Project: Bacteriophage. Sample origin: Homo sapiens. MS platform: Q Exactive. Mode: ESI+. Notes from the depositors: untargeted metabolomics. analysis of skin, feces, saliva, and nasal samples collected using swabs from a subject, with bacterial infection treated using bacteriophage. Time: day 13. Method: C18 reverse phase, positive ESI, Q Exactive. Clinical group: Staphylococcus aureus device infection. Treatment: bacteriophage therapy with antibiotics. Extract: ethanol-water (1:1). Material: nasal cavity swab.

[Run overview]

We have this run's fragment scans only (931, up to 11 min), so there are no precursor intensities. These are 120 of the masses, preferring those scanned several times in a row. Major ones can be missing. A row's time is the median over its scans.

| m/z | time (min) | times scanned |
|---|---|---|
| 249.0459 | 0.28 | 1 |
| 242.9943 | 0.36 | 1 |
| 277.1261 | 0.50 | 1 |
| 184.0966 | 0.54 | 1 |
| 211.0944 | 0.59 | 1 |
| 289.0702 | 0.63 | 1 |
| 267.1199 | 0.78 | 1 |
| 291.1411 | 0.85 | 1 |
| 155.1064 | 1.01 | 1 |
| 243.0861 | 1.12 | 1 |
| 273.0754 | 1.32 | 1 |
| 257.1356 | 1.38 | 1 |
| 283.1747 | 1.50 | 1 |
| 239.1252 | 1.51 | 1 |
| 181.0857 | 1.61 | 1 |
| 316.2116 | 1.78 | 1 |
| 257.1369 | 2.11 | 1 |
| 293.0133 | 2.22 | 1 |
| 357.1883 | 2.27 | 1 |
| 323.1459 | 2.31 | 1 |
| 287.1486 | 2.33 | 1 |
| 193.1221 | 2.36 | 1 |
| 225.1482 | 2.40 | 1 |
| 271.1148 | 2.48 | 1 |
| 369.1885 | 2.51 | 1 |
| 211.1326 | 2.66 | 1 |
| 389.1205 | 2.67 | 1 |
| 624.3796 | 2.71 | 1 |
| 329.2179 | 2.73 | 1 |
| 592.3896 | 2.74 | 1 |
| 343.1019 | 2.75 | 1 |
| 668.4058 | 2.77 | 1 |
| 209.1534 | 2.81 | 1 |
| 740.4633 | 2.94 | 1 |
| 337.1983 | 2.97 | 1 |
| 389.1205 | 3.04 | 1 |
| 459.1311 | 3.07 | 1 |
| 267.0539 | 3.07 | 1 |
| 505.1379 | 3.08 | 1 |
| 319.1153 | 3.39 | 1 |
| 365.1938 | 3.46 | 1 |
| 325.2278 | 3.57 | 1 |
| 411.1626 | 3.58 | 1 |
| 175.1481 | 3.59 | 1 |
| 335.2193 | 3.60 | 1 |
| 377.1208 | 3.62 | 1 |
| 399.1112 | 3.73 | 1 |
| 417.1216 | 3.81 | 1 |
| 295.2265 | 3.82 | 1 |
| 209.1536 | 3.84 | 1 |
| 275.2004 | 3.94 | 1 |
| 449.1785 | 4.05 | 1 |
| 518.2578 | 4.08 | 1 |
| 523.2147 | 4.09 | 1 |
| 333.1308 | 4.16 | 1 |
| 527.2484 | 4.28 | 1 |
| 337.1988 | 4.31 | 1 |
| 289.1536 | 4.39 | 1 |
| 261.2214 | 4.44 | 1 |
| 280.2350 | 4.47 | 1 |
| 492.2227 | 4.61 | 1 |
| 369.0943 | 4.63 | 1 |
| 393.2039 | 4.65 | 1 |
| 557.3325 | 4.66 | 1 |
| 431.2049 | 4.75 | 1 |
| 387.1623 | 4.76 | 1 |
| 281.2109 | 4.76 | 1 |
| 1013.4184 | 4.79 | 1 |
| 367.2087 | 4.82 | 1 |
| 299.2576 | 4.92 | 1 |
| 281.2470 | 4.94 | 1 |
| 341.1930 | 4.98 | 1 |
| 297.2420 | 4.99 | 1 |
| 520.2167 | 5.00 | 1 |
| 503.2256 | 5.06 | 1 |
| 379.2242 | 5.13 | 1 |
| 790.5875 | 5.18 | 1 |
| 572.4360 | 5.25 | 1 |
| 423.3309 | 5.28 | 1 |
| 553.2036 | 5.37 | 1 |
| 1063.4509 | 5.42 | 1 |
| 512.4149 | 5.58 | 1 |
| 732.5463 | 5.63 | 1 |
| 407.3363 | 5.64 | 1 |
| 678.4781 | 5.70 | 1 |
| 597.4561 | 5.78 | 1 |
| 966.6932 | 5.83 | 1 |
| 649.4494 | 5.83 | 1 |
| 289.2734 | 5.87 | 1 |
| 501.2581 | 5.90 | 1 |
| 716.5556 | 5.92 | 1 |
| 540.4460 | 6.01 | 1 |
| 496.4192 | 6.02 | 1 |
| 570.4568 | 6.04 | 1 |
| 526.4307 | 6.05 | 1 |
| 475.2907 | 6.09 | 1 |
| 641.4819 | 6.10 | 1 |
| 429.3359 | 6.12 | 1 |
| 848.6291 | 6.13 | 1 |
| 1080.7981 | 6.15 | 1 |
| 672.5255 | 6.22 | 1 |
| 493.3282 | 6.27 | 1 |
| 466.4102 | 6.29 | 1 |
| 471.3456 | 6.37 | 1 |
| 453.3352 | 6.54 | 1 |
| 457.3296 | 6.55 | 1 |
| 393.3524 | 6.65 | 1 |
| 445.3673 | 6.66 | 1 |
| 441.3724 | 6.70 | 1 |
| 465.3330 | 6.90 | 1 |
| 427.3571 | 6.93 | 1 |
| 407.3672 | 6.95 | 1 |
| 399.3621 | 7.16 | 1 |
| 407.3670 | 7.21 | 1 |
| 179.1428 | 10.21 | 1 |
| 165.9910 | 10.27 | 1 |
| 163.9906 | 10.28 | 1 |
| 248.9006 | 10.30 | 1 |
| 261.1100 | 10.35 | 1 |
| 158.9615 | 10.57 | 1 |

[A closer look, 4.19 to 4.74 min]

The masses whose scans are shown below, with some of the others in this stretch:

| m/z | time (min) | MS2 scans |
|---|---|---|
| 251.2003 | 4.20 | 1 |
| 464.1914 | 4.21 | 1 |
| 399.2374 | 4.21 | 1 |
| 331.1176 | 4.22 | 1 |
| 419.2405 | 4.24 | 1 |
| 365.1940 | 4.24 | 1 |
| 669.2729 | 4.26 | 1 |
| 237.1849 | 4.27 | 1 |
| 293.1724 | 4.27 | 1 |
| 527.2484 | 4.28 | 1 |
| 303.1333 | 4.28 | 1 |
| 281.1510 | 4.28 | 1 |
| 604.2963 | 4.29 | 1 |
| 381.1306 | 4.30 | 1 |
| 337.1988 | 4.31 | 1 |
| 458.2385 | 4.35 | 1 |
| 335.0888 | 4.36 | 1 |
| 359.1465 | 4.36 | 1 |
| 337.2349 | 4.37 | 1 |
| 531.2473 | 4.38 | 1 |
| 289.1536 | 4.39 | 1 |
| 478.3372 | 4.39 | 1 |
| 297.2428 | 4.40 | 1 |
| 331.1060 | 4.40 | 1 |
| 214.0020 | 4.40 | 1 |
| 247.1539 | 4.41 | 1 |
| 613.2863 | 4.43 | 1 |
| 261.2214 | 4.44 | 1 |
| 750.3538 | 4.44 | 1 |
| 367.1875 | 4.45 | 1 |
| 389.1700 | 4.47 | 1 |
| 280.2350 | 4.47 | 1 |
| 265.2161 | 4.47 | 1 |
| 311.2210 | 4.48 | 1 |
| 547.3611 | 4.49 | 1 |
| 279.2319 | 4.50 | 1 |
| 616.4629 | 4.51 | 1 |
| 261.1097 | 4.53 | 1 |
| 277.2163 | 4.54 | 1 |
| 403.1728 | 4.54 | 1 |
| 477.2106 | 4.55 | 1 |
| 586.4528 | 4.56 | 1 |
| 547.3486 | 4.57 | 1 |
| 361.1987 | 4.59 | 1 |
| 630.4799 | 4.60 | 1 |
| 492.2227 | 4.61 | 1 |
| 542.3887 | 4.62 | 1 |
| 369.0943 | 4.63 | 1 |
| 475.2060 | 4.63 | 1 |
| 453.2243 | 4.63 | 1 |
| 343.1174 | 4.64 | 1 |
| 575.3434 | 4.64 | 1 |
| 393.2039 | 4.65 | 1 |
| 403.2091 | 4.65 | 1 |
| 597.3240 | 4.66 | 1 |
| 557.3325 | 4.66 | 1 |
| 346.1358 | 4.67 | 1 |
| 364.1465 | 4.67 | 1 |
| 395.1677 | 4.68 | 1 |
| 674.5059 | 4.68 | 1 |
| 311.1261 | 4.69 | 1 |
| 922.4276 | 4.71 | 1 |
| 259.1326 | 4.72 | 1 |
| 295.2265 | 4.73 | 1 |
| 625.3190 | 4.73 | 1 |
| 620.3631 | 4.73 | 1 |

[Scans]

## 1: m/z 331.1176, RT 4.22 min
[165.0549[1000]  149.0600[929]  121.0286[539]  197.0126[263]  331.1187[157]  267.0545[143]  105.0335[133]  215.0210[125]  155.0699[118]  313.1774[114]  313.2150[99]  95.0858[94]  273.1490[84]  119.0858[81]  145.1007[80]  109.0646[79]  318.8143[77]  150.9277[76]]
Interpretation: Ion formula probably C18H19O6+. Estimated probability 0.82.
Structure candidates for C18H18O6 [M+H]+, most likely first: O=C(OCCOCCOC(=O)c1ccc(O)cc1)c1ccccc1 (in silico) (0.09) | O=C(OCCOCCOC(=O)c1ccccc1O)c1ccccc1 (in silico) (0.08) | not listed (0.83)
Annotated peaks: 331.1187 C18H19O6+ precursor | 165.0549 C9H9O3+ (C9H10O3 lost) | 155.0699 C8H11O3+ (C10H8O3 lost) | 149.0600 C9H9O2+ (C9H10O4 lost) | 145.1007 C11H13+ (C7H6O6 lost) | 121.0286 C7H5O2+ | 119.0858 C9H11+ | 109.0646 C7H9O+ | 105.0335 C7H5O+ | 95.0858 C7H11+

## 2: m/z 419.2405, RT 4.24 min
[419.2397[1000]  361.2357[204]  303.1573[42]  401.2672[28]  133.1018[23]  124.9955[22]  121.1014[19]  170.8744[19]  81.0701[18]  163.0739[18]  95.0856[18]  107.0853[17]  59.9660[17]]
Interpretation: Ion formula probably C22H36NaO6+. Estimated probability 0.51.
Annotated peaks: 419.2397 C22H36NaO6+ precursor | 361.2357 C20H34NaO4+ (C2H2O2 lost) | 303.1573 C16H24NaO4+ (C6H12O2 lost) | 163.0739 C8H12NaO2+ | 133.1018 C10H13+ | 121.1014 C9H13+ | 107.0853 C8H11+ | 95.0856 C7H11+ | 81.0701 C6H9+

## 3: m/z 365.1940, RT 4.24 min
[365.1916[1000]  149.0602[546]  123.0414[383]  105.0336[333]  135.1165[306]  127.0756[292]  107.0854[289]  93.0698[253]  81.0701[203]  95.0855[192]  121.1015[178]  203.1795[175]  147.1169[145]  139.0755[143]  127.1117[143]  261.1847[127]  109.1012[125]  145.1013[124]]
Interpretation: Ion formula probably C20H29O6+. This spectrum alone may not be enough to confirm it. Estimated probability 0.63.
Annotated peaks: 365.1916 C20H29O6+ precursor | 261.1847 C17H25O2+ (C3H4O4 lost) | 203.1795 C15H23+ (C5H6O6 lost) | 149.0602 C9H9O2+ | 147.1169 C11H15+ | 145.1013 C11H13+ | 139.0755 C8H11O2+ | 135.1165 C10H15+ | 127.1117 C8H15O+ | 127.0756 C7H11O2+ | 121.1015 C9H13+ | 109.1012 C8H13+ | 107.0854 C8H11+ | 105.0336 C7H5O+ | 95.0855 C7H11+ | 93.0698 C7H9+ | 81.0701 C6H9+

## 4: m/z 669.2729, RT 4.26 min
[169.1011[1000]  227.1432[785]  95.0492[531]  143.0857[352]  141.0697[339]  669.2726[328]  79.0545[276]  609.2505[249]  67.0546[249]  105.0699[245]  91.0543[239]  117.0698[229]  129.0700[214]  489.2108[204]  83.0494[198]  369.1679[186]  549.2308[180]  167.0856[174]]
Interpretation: Ion C30H46NaO15+, likely [M+Na]+ of C30H46O15; structure open. Another ion of the same compound would help confirm this. Estimated probability 0.86.
Annotated peaks: 669.2726 C30H46NaO15+ precursor | 609.2505 C28H42NaO13+ (C2H4O2 lost) | 489.2108 C24H34NaO9+ (C6H12O6 lost) | 369.1679 C20H26NaO5+ | 227.1432 C16H19O+ | 169.1011 C13H13+ | 167.0856 C13H11+ | 143.0857 C11H11+ | 141.0697 C11H9+ | 129.0700 C10H9+ | 117.0698 C9H9+ | 105.0699 C8H9+ | 95.0492 C6H7O+ | 91.0543 C7H7+ | 83.0494 C5H7O+ | 79.0545 C6H7+ | 67.0546 C5H7+

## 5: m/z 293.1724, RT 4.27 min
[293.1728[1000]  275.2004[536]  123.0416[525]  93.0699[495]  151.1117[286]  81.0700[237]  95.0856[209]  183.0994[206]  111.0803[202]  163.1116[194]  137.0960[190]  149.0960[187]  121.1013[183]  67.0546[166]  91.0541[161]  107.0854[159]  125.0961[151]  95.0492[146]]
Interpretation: Ion formula probably C15H26NaO4+. This scan alone may not settle the call. Estimated probability 0.78.
Annotated peaks: 293.1728 C15H26NaO4+ precursor | 183.0994 C8H16NaO3+ (C7H10O lost) | 163.1116 C11H15O+ | 151.1117 C10H15O+ (C5H11NaO3 lost) | 149.0960 C10H13O+ | 137.0960 C9H13O+ (C6H13NaO3 lost) | 125.0961 C8H13O+ (C7H13NaO3 lost) | 123.0416 C5H8NaO2+ (C10H18O2 lost) | 121.1013 C9H13+ (C6H13NaO4 lost) | 111.0803 C7H11O+ (C8H15NaO3 lost) | 107.0854 C8H11+ (C7H15NaO4 lost) | 95.0856 C7H11+ (C8H15NaO4 lost) | 95.0492 C6H7O+ (C9H19NaO3 lost) | 93.0699 C7H9+ | 91.0541 C7H7+ | 81.0700 C6H9+ | 67.0546 C5H7+

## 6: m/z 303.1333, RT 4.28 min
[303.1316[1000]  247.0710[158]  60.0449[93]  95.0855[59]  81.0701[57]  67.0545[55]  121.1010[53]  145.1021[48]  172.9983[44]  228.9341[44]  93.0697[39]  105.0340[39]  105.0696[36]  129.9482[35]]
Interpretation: Losses from the precursor: C4H8 to 247.0710. Ranked ion formulas (unconfirmed): C16H19N2O4+ 0.70. If right, neutral C16H18N2O4, [M+H]+. Under C16H19N2O4+: assigned ions: 247.0710 C12H11N2O4+, 145.1021 C11H13+, 121.1010 C9H13+, 105.0696 C8H9+, 105.0340 C7H5O+, 95.0855 C7H11+, 93.0697 C7H9+, 81.0701 C6H9+, 67.0545 C5H7+, 60.0449 C2H6NO+.

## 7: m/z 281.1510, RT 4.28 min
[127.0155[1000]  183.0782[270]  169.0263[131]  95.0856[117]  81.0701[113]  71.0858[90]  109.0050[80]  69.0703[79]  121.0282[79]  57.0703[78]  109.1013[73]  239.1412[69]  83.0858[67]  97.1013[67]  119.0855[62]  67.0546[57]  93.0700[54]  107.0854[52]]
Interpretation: Ion formula probably C17H22NaO2+. Another ion of the same compound would help confirm this. Estimated probability 0.88.
Annotated peaks: 239.1412 C15H20NaO+ (C2H2O lost) | 183.0782 C11H12NaO+ (C6H10O lost) | 169.0263 C9H6NaO2+ (C8H16 lost) | 127.0155 C7H4NaO+ (C10H18O lost) | 121.0282 C7H5O2+ (C10H17Na lost) | 119.0855 C9H11+ (C8H11NaO2 lost) | 109.1013 C8H13+ (C9H9NaO2 lost) | 107.0854 C8H11+ (C9H11NaO2 lost) | 97.1013 C7H13+ (C10H9NaO2 lost) | 95.0856 C7H11+ (C10H11NaO2 lost) | 93.0700 C7H9+ (C10H13NaO2 lost) | 83.0858 C6H11+ (C11H11NaO2 lost) | 81.0701 C6H9+ | 71.0858 C5H11+ | 69.0703 C5H9+ | 67.0546 C5H7+ | 57.0703 C4H9+

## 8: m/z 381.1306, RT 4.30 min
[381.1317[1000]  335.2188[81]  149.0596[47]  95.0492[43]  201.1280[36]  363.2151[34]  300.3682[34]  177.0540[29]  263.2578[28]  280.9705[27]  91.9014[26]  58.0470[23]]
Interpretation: Ion formula probably C20H22NaO6+. This scan alone may not settle the call.

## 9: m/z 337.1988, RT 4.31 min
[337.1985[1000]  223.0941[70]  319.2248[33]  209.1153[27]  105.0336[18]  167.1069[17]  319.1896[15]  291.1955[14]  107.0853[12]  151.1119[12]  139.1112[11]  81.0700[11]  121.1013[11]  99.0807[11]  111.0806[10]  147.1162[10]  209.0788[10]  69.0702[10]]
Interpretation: Ion formula probably C17H30NaO5+. This scan alone may not settle the call. Estimated probability 0.77.
Annotated peaks: 337.1985 C17H30NaO5+ precursor | 223.0941 C10H16NaO4+ (C7H14O lost) | 209.1153 C10H18NaO3+ (C7H12O2 lost) | 209.0788 C9H14NaO4+ (C8H16O lost) | 167.1069 C10H15O2+ (C7H15NaO3 lost) | 151.1119 C10H15O+ (C7H15NaO4 lost) | 147.1162 C11H15+ | 139.1112 C9H15O+ (C8H15NaO4 lost) | 121.1013 C9H13+ | 111.0806 C7H11O+ | 107.0853 C8H11+ | 105.0336 C7H5O+ | 99.0807 C6H11O+ | 81.0700 C6H9+ | 69.0702 C5H9+

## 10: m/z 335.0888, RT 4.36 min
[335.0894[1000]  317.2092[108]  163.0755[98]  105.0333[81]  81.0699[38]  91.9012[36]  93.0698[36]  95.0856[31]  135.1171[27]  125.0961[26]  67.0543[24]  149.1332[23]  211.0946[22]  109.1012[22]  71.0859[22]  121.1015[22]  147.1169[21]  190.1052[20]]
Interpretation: The ion is C18H16NaO5+. Another ion of the same compound would help confirm this. Estimated probability 0.96.
Annotated peaks: 335.0894 C18H16NaO5+ precursor | 163.0755 C10H11O2+ (C8H5NaO3 lost) | 105.0333 C7H5O+ | 95.0856 C7H11+ | 93.0698 C7H9+ | 81.0699 C6H9+ | 67.0543 C5H7+

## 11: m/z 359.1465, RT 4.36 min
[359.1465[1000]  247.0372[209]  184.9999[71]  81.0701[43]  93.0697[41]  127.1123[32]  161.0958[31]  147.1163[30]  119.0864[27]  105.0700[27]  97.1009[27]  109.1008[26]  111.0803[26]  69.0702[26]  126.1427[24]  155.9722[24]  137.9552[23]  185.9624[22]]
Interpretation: Ion formula probably C18H24NaO6+. This scan alone may not settle the call. Estimated probability 0.73.
Annotated peaks: 359.1465 C18H24NaO6+ precursor | 161.0958 C11H13O+ (C7H11NaO5 lost) | 147.1163 C11H15+ | 127.1123 C8H15O+ | 119.0864 C9H11+ | 111.0803 C7H11O+ | 109.1008 C8H13+ | 105.0700 C8H9+ | 97.1009 C7H13+ | 93.0697 C7H9+ | 81.0701 C6H9+ | 69.0702 C5H9+

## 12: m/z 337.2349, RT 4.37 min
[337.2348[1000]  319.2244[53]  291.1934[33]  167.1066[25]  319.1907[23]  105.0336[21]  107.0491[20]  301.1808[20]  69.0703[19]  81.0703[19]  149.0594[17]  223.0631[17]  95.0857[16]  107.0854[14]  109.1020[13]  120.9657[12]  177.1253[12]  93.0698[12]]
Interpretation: Ion formula probably C18H34NaO4+. Estimated probability 0.78.
Annotated peaks: 337.2348 C18H34NaO4+ precursor | 319.2244 C18H32NaO3+ (H2O lost) | 291.1934 C16H28NaO3+ (C2H6O lost) | 177.1253 C10H18NaO+ (C8H16O3 lost) | 167.1066 C10H15O2+ | 109.1020 C8H13+ | 107.0854 C8H11+ | 107.0491 C7H7O+ | 105.0336 C7H5O+ | 95.0857 C7H11+ | 93.0698 C7H9+ | 81.0703 C6H9+ | 69.0703 C5H9+

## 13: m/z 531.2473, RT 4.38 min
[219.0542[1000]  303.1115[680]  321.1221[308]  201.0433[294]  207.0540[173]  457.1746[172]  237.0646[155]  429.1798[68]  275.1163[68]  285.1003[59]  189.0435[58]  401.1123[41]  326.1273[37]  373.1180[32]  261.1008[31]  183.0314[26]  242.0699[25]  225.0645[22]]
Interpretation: Ranked ion formulas (unconfirmed): C27H41NaO7P+ 0.11.

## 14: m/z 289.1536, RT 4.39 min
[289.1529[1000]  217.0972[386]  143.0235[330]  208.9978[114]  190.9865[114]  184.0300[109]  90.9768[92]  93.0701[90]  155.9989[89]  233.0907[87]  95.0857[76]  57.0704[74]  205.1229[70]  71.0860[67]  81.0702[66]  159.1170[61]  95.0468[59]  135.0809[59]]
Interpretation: Losses from the precursor: C4H8 to 233.0907. Low-mass fragments fit 159.1170 C12H15+, 135.0809 C9H11O+, 95.0857 C7H11+, 93.0701 C7H9+, 81.0702 C6H9+, 71.0860 C5H11+, 57.0704 C4H9+. Ranked ion formulas (unconfirmed): C12H27NaO4P+ 0.10.

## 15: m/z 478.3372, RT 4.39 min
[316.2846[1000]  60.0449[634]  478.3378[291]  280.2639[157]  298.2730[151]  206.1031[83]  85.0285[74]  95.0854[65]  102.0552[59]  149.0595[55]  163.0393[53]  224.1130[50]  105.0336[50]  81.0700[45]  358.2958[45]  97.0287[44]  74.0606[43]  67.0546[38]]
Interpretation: A weak lead: HexCer 18:0;O2, C24H47NO8, [M+H]+. Estimated probability 0.60.
Annotated peaks: 478.3378 C24H48NO8+ precursor | 358.2958 C20H40NO4+ (C4H8O4 lost) | 316.2846 C18H38NO3+ (C6H10O5 lost) | 298.2730 C18H36NO2+ (C6H12O6 lost) | 280.2639 C18H34NO+ (C6H14O7 lost) | 224.1130 C8H18NO6+ | 206.1031 C8H16NO5+ | 163.0393 C9H7O3+ | 149.0595 C9H9O2+ | 105.0336 C7H5O+ | 102.0552 C4H8NO2+ | 97.0287 C5H5O2+ | 95.0854 C7H11+ | 85.0285 C4H5O2+ | 81.0700 C6H9+ | 74.0606 C3H8NO+ | 60.0449 C2H6NO+

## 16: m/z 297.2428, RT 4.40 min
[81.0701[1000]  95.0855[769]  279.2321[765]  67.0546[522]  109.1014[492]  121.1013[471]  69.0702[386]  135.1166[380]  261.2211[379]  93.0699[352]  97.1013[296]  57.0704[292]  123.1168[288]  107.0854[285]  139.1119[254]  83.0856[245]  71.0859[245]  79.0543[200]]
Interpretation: A weak lead: FA 18:1;O2, C18H34O4, [M+H-H2O]+. Estimated probability 0.54.
Annotated peaks: 279.2321 C18H31O2+ (H2O lost) | 261.2211 C18H29O+ (2 H2O lost) | 139.1119 C9H15O+ (C9H18O2 lost) | 135.1166 C10H15+ (C8H18O3 lost) | 123.1168 C9H15+ (C9H18O3 lost) | 121.1013 C9H13+ (C9H20O3 lost) | 109.1014 C8H13+ (C10H20O3 lost) | 107.0854 C8H11+ (C10H22O3 lost) | 97.1013 C7H13+ | 95.0855 C7H11+ | 93.0699 C7H9+ | 83.0856 C6H11+ | 81.0701 C6H9+ | 79.0543 C6H7+ | 71.0859 C5H11+ | 69.0702 C5H9+ | 67.0546 C5H7+ | 57.0704 C4H9+

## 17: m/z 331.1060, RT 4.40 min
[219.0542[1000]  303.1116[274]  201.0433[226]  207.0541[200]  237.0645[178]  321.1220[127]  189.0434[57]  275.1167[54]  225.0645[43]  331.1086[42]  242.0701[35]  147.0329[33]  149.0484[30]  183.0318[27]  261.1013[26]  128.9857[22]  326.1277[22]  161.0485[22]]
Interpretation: Likely metal adduct ion. Estimated probability 0.88.

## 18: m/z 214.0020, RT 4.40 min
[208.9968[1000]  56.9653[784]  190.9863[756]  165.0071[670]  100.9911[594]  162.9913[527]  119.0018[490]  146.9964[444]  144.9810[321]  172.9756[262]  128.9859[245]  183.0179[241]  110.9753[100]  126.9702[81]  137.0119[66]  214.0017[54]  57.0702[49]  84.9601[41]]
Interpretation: Reads as calcium adduct ion (CaC6H8NO5+). Estimated probability 0.94.

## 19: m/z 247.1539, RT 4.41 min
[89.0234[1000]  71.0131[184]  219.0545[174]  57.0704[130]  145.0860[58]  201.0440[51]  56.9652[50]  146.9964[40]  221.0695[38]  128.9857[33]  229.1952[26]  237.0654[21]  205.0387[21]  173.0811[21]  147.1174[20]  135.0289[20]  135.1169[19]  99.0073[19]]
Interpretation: Tentatively dibutyl (s)-malate, CCCCOC(=O)CC(O)C(=O)OCCCC (C12H22O5, [M+H]+). Estimated probability 0.56. Class: Hydroxy acids and derivatives.
Structure candidates for C12H22O5 [M+H]+, most likely first: dibutyl (s)-malate, CCCCOC(=O)CC(O)C(=O)OCCCC (0.56) | not listed (0.44)
Annotated peaks: 145.0860 C7H13O3+ (C5H10O2 lost) | 89.0234 C3H5O3+ (C9H18O2 lost) | 71.0131 C3H3O2+ (C9H20O3 lost) | 57.0704 C4H9+ (C8H14O5 lost)

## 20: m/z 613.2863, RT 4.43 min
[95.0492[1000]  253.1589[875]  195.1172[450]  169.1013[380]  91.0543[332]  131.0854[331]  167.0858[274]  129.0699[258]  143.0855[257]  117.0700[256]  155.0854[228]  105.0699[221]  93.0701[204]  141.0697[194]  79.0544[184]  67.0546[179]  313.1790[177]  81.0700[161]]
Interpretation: Low-mass fragments fit 169.1013 C13H13+, 155.0854 C12H11+, 143.0855 C11H11+, 141.0697 C11H9+, 131.0854 C10H11+, 129.0699 C10H9+, 117.0700 C9H9+, 105.0699 C8H9+, 95.0492 C6H7O+, 93.0701 C7H9+, 91.0543 C7H7+, 81.0700 C6H9+, 79.0544 C6H7+, 67.0546 C5H7+. Ranked ion formulas (unconfirmed): C30H45O13+ 0.42. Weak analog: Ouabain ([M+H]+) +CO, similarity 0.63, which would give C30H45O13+.

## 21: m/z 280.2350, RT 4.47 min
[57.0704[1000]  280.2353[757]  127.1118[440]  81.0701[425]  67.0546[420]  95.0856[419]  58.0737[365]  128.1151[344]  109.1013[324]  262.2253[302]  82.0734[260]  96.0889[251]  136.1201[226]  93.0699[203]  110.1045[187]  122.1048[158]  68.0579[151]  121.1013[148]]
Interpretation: The ion is C18H31O2+. Estimated probability 0.98. Class: Fatty Acyls. The selected precursor is its M+1 isotope peak.

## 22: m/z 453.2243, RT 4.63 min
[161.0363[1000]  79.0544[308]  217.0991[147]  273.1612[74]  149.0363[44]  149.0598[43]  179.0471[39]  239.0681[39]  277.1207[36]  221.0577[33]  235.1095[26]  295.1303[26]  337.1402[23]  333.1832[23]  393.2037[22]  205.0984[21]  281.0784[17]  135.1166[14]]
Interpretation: Ranked ion formulas (unconfirmed): C20H38O9P+ 0.54; C25H34NaO6+ 0.19. If right, neutral C20H37O9P, [M+H]+. Under C20H38O9P+: assigned product ions: 273.1612 C14H26O3P+, 217.0991 C10H18O3P+, 161.0363 C6H10O3P+, 149.0598 C9H9O2+, 149.0363 C5H10O3P+, 79.0544 C6H7+.

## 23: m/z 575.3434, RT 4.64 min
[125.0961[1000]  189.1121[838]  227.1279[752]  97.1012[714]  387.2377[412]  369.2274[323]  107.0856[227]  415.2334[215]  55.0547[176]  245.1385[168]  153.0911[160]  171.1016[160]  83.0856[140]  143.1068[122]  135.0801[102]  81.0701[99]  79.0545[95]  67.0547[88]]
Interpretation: Ion formula probably C29H51O11+.
Annotated peaks: 415.2334 C21H35O8+ (C8H16O3 lost) | 387.2377 C20H35O7+ (C9H16O4 lost) | 369.2274 C20H33O6+ | 245.1385 C12H21O5+ | 227.1279 C12H19O4+ | 189.1121 C9H17O4+ | 171.1016 C9H15O3+ | 153.0911 C9H13O2+ | 143.1068 C8H15O2+ | 135.0801 C9H11O+ | 125.0961 C8H13O+ | 107.0856 C8H11+ | 97.1012 C7H13+ | 83.0856 C6H11+ | 81.0701 C6H9+ | 79.0545 C6H7+ | 67.0547 C5H7+ | 55.0547 C4H7+

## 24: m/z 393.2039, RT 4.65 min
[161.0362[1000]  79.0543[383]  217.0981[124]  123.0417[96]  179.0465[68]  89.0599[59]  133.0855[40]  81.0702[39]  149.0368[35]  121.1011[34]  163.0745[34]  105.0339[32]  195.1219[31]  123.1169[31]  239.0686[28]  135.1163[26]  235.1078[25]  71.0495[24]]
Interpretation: Low-mass fragments fit 89.0599 C4H9O2+, 79.0543 C6H7+.

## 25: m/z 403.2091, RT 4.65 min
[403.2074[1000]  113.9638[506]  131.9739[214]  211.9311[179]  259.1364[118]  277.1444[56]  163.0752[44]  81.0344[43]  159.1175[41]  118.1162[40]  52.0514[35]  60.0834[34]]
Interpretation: Ion formula probably C21H32NaO6+. This scan alone may not settle the call.

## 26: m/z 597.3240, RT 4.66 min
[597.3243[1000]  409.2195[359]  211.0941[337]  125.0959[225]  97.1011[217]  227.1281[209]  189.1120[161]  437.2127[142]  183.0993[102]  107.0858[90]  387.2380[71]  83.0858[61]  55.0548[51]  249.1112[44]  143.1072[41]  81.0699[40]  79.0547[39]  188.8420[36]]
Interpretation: Ion formula probably C29H50NaO11+.
Annotated peaks: 597.3243 C29H50NaO11+ precursor | 409.2195 C20H34NaO7+ (C9H16O4 lost) | 387.2380 C20H35O7+ | 249.1112 C14H17O4+ | 227.1281 C12H19O4+ | 211.0941 C9H16NaO4+ | 189.1120 C9H17O4+ | 183.0993 C8H16NaO3+ | 143.1072 C8H15O2+ | 125.0959 C8H13O+ | 107.0858 C8H11+ | 97.1011 C7H13+ | 83.0858 C6H11+ | 81.0699 C6H9+ | 79.0547 C6H7+ | 55.0548 C4H7+

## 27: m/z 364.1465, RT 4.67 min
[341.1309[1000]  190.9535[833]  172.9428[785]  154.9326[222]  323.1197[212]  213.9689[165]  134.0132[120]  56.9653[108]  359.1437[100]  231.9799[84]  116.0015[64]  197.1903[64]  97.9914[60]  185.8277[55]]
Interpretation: Likely metal adduct ion. Estimated probability 0.54.

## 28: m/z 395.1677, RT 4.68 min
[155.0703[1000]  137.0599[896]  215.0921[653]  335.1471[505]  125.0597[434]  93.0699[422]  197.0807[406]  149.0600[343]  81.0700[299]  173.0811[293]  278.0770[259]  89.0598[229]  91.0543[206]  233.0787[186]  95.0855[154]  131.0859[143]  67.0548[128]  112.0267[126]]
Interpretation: Ion formula probably C18H28NaO8+. Estimated probability 0.53.
Annotated peaks: 335.1471 C16H24NaO6+ (C2H4O2 lost) | 278.0770 C12H15NaO6+• | 233.0787 C11H14NaO4+ (C7H14O4 lost) | 215.0921 C10H15O5+ (C8H13NaO3 lost) | 197.0807 C10H13O4+ (C8H15NaO4 lost) | 173.0811 C8H13O4+ | 155.0703 C8H11O3+ | 149.0600 C9H9O2+ | 137.0599 C8H9O2+ | 131.0859 C10H11+ | 125.0597 C7H9O2+ | 95.0855 C7H11+ | 93.0699 C7H9+ | 91.0543 C7H7+ | 89.0598 C4H9O2+ | 81.0700 C6H9+ | 67.0548 C5H7+

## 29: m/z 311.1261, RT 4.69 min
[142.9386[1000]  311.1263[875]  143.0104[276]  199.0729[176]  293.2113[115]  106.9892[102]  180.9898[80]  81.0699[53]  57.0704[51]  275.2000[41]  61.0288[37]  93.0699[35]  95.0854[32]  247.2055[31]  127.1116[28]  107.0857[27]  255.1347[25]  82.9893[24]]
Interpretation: Low-mass fragments fit 81.0699 C6H9+, 57.0704 C4H9+.

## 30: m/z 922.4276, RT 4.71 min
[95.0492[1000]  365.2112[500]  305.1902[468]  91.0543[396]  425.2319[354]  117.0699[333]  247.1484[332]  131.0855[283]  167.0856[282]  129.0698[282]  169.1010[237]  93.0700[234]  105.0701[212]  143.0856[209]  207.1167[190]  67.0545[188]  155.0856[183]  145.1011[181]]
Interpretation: Low-mass fragments fit 169.1010 C13H13+, 155.0856 C12H11+, 145.1011 C11H13+, 143.0856 C11H11+, 131.0855 C10H11+, 129.0698 C10H9+, 117.0699 C9H9+, 105.0701 C8H9+, 95.0492 C6H7O+, 93.0700 C7H9+, 91.0543 C7H7+, 67.0545 C5H7+.

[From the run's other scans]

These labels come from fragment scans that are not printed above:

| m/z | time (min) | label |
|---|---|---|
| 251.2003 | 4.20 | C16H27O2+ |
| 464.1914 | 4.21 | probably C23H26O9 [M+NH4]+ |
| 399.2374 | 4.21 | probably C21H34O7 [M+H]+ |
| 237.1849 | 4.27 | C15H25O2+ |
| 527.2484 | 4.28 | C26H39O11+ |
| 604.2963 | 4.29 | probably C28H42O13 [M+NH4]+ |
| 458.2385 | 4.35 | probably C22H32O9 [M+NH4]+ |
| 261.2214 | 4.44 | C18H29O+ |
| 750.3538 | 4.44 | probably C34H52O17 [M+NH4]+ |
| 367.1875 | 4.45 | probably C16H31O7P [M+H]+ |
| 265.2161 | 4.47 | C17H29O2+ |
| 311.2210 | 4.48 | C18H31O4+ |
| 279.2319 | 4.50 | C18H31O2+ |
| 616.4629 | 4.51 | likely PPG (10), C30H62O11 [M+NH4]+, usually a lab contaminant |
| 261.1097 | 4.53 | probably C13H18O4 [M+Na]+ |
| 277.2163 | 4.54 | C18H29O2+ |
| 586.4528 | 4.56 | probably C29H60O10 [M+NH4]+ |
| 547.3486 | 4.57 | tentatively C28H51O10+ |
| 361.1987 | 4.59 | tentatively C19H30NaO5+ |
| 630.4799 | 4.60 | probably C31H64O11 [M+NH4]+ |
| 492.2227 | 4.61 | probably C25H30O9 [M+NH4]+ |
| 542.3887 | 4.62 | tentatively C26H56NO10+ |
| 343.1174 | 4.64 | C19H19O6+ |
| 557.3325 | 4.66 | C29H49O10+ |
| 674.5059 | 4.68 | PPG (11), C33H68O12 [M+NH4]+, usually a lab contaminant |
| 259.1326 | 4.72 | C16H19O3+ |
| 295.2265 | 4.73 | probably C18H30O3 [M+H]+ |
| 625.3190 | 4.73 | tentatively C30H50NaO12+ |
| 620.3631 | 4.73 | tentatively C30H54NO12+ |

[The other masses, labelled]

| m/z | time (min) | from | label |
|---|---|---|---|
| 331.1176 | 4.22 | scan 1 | tentatively C18H19O6+ |
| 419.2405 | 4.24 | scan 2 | tentatively C22H36NaO6+ |
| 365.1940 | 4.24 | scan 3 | tentatively C20H29O6+ |
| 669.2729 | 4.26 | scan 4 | probably C30H46O15 [M+Na]+ |
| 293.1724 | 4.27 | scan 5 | tentatively C15H26NaO4+ |
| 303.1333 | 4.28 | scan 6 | unassigned |
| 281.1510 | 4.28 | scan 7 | tentatively C17H22NaO2+ |
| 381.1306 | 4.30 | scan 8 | tentatively C20H22NaO6+ |
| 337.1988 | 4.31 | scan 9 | tentatively C17H30NaO5+ |
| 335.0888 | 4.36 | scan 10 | probably C18H16NaO5+ |
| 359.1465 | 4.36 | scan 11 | tentatively C18H24NaO6+ |
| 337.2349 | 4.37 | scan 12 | tentatively C18H34NaO4+ |
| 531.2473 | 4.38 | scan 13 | unassigned |
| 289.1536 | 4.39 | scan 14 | unassigned |
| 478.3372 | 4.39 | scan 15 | tentatively HexCer 18:0;O2, C24H47NO8 [M+H]+ |
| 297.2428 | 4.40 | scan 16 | tentatively FA 18:1;O2, C18H34O4 [M+H-H2O]+ |
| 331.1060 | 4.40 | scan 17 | probably a metal adduct ion |
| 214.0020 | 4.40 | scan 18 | probably a calcium adduct ion |
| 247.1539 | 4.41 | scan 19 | tentatively dibutyl (s)-malate, C12H22O5 [M+H]+, usually a lab contaminant |
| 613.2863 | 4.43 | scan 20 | unassigned |
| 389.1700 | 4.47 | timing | probably [M+Na]+ of the molecule that gives 367.1875 (C16H31O7P) |
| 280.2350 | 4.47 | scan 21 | perhaps an isotope peak of C18H31O2+ |
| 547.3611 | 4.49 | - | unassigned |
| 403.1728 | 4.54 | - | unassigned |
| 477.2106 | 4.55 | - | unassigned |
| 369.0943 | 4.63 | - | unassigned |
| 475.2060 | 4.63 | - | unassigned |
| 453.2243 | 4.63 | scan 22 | unassigned |
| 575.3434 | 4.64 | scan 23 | tentatively C29H51O11+ |
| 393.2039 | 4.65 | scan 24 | unassigned |
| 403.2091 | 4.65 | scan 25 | tentatively C21H32NaO6+ |
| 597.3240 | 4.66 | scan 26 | tentatively C29H50NaO11+ |
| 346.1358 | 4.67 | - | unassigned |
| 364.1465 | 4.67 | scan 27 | probably a metal adduct ion |
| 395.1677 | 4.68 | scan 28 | tentatively C18H28NaO8+ |
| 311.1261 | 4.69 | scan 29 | unassigned |
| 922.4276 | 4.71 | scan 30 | unassigned |

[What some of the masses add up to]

- At 4.45 min, 2 masses probably come from one molecule, C16H31O7P: 367.1875 [M+H]+ and 389.1700 [M+Na]+.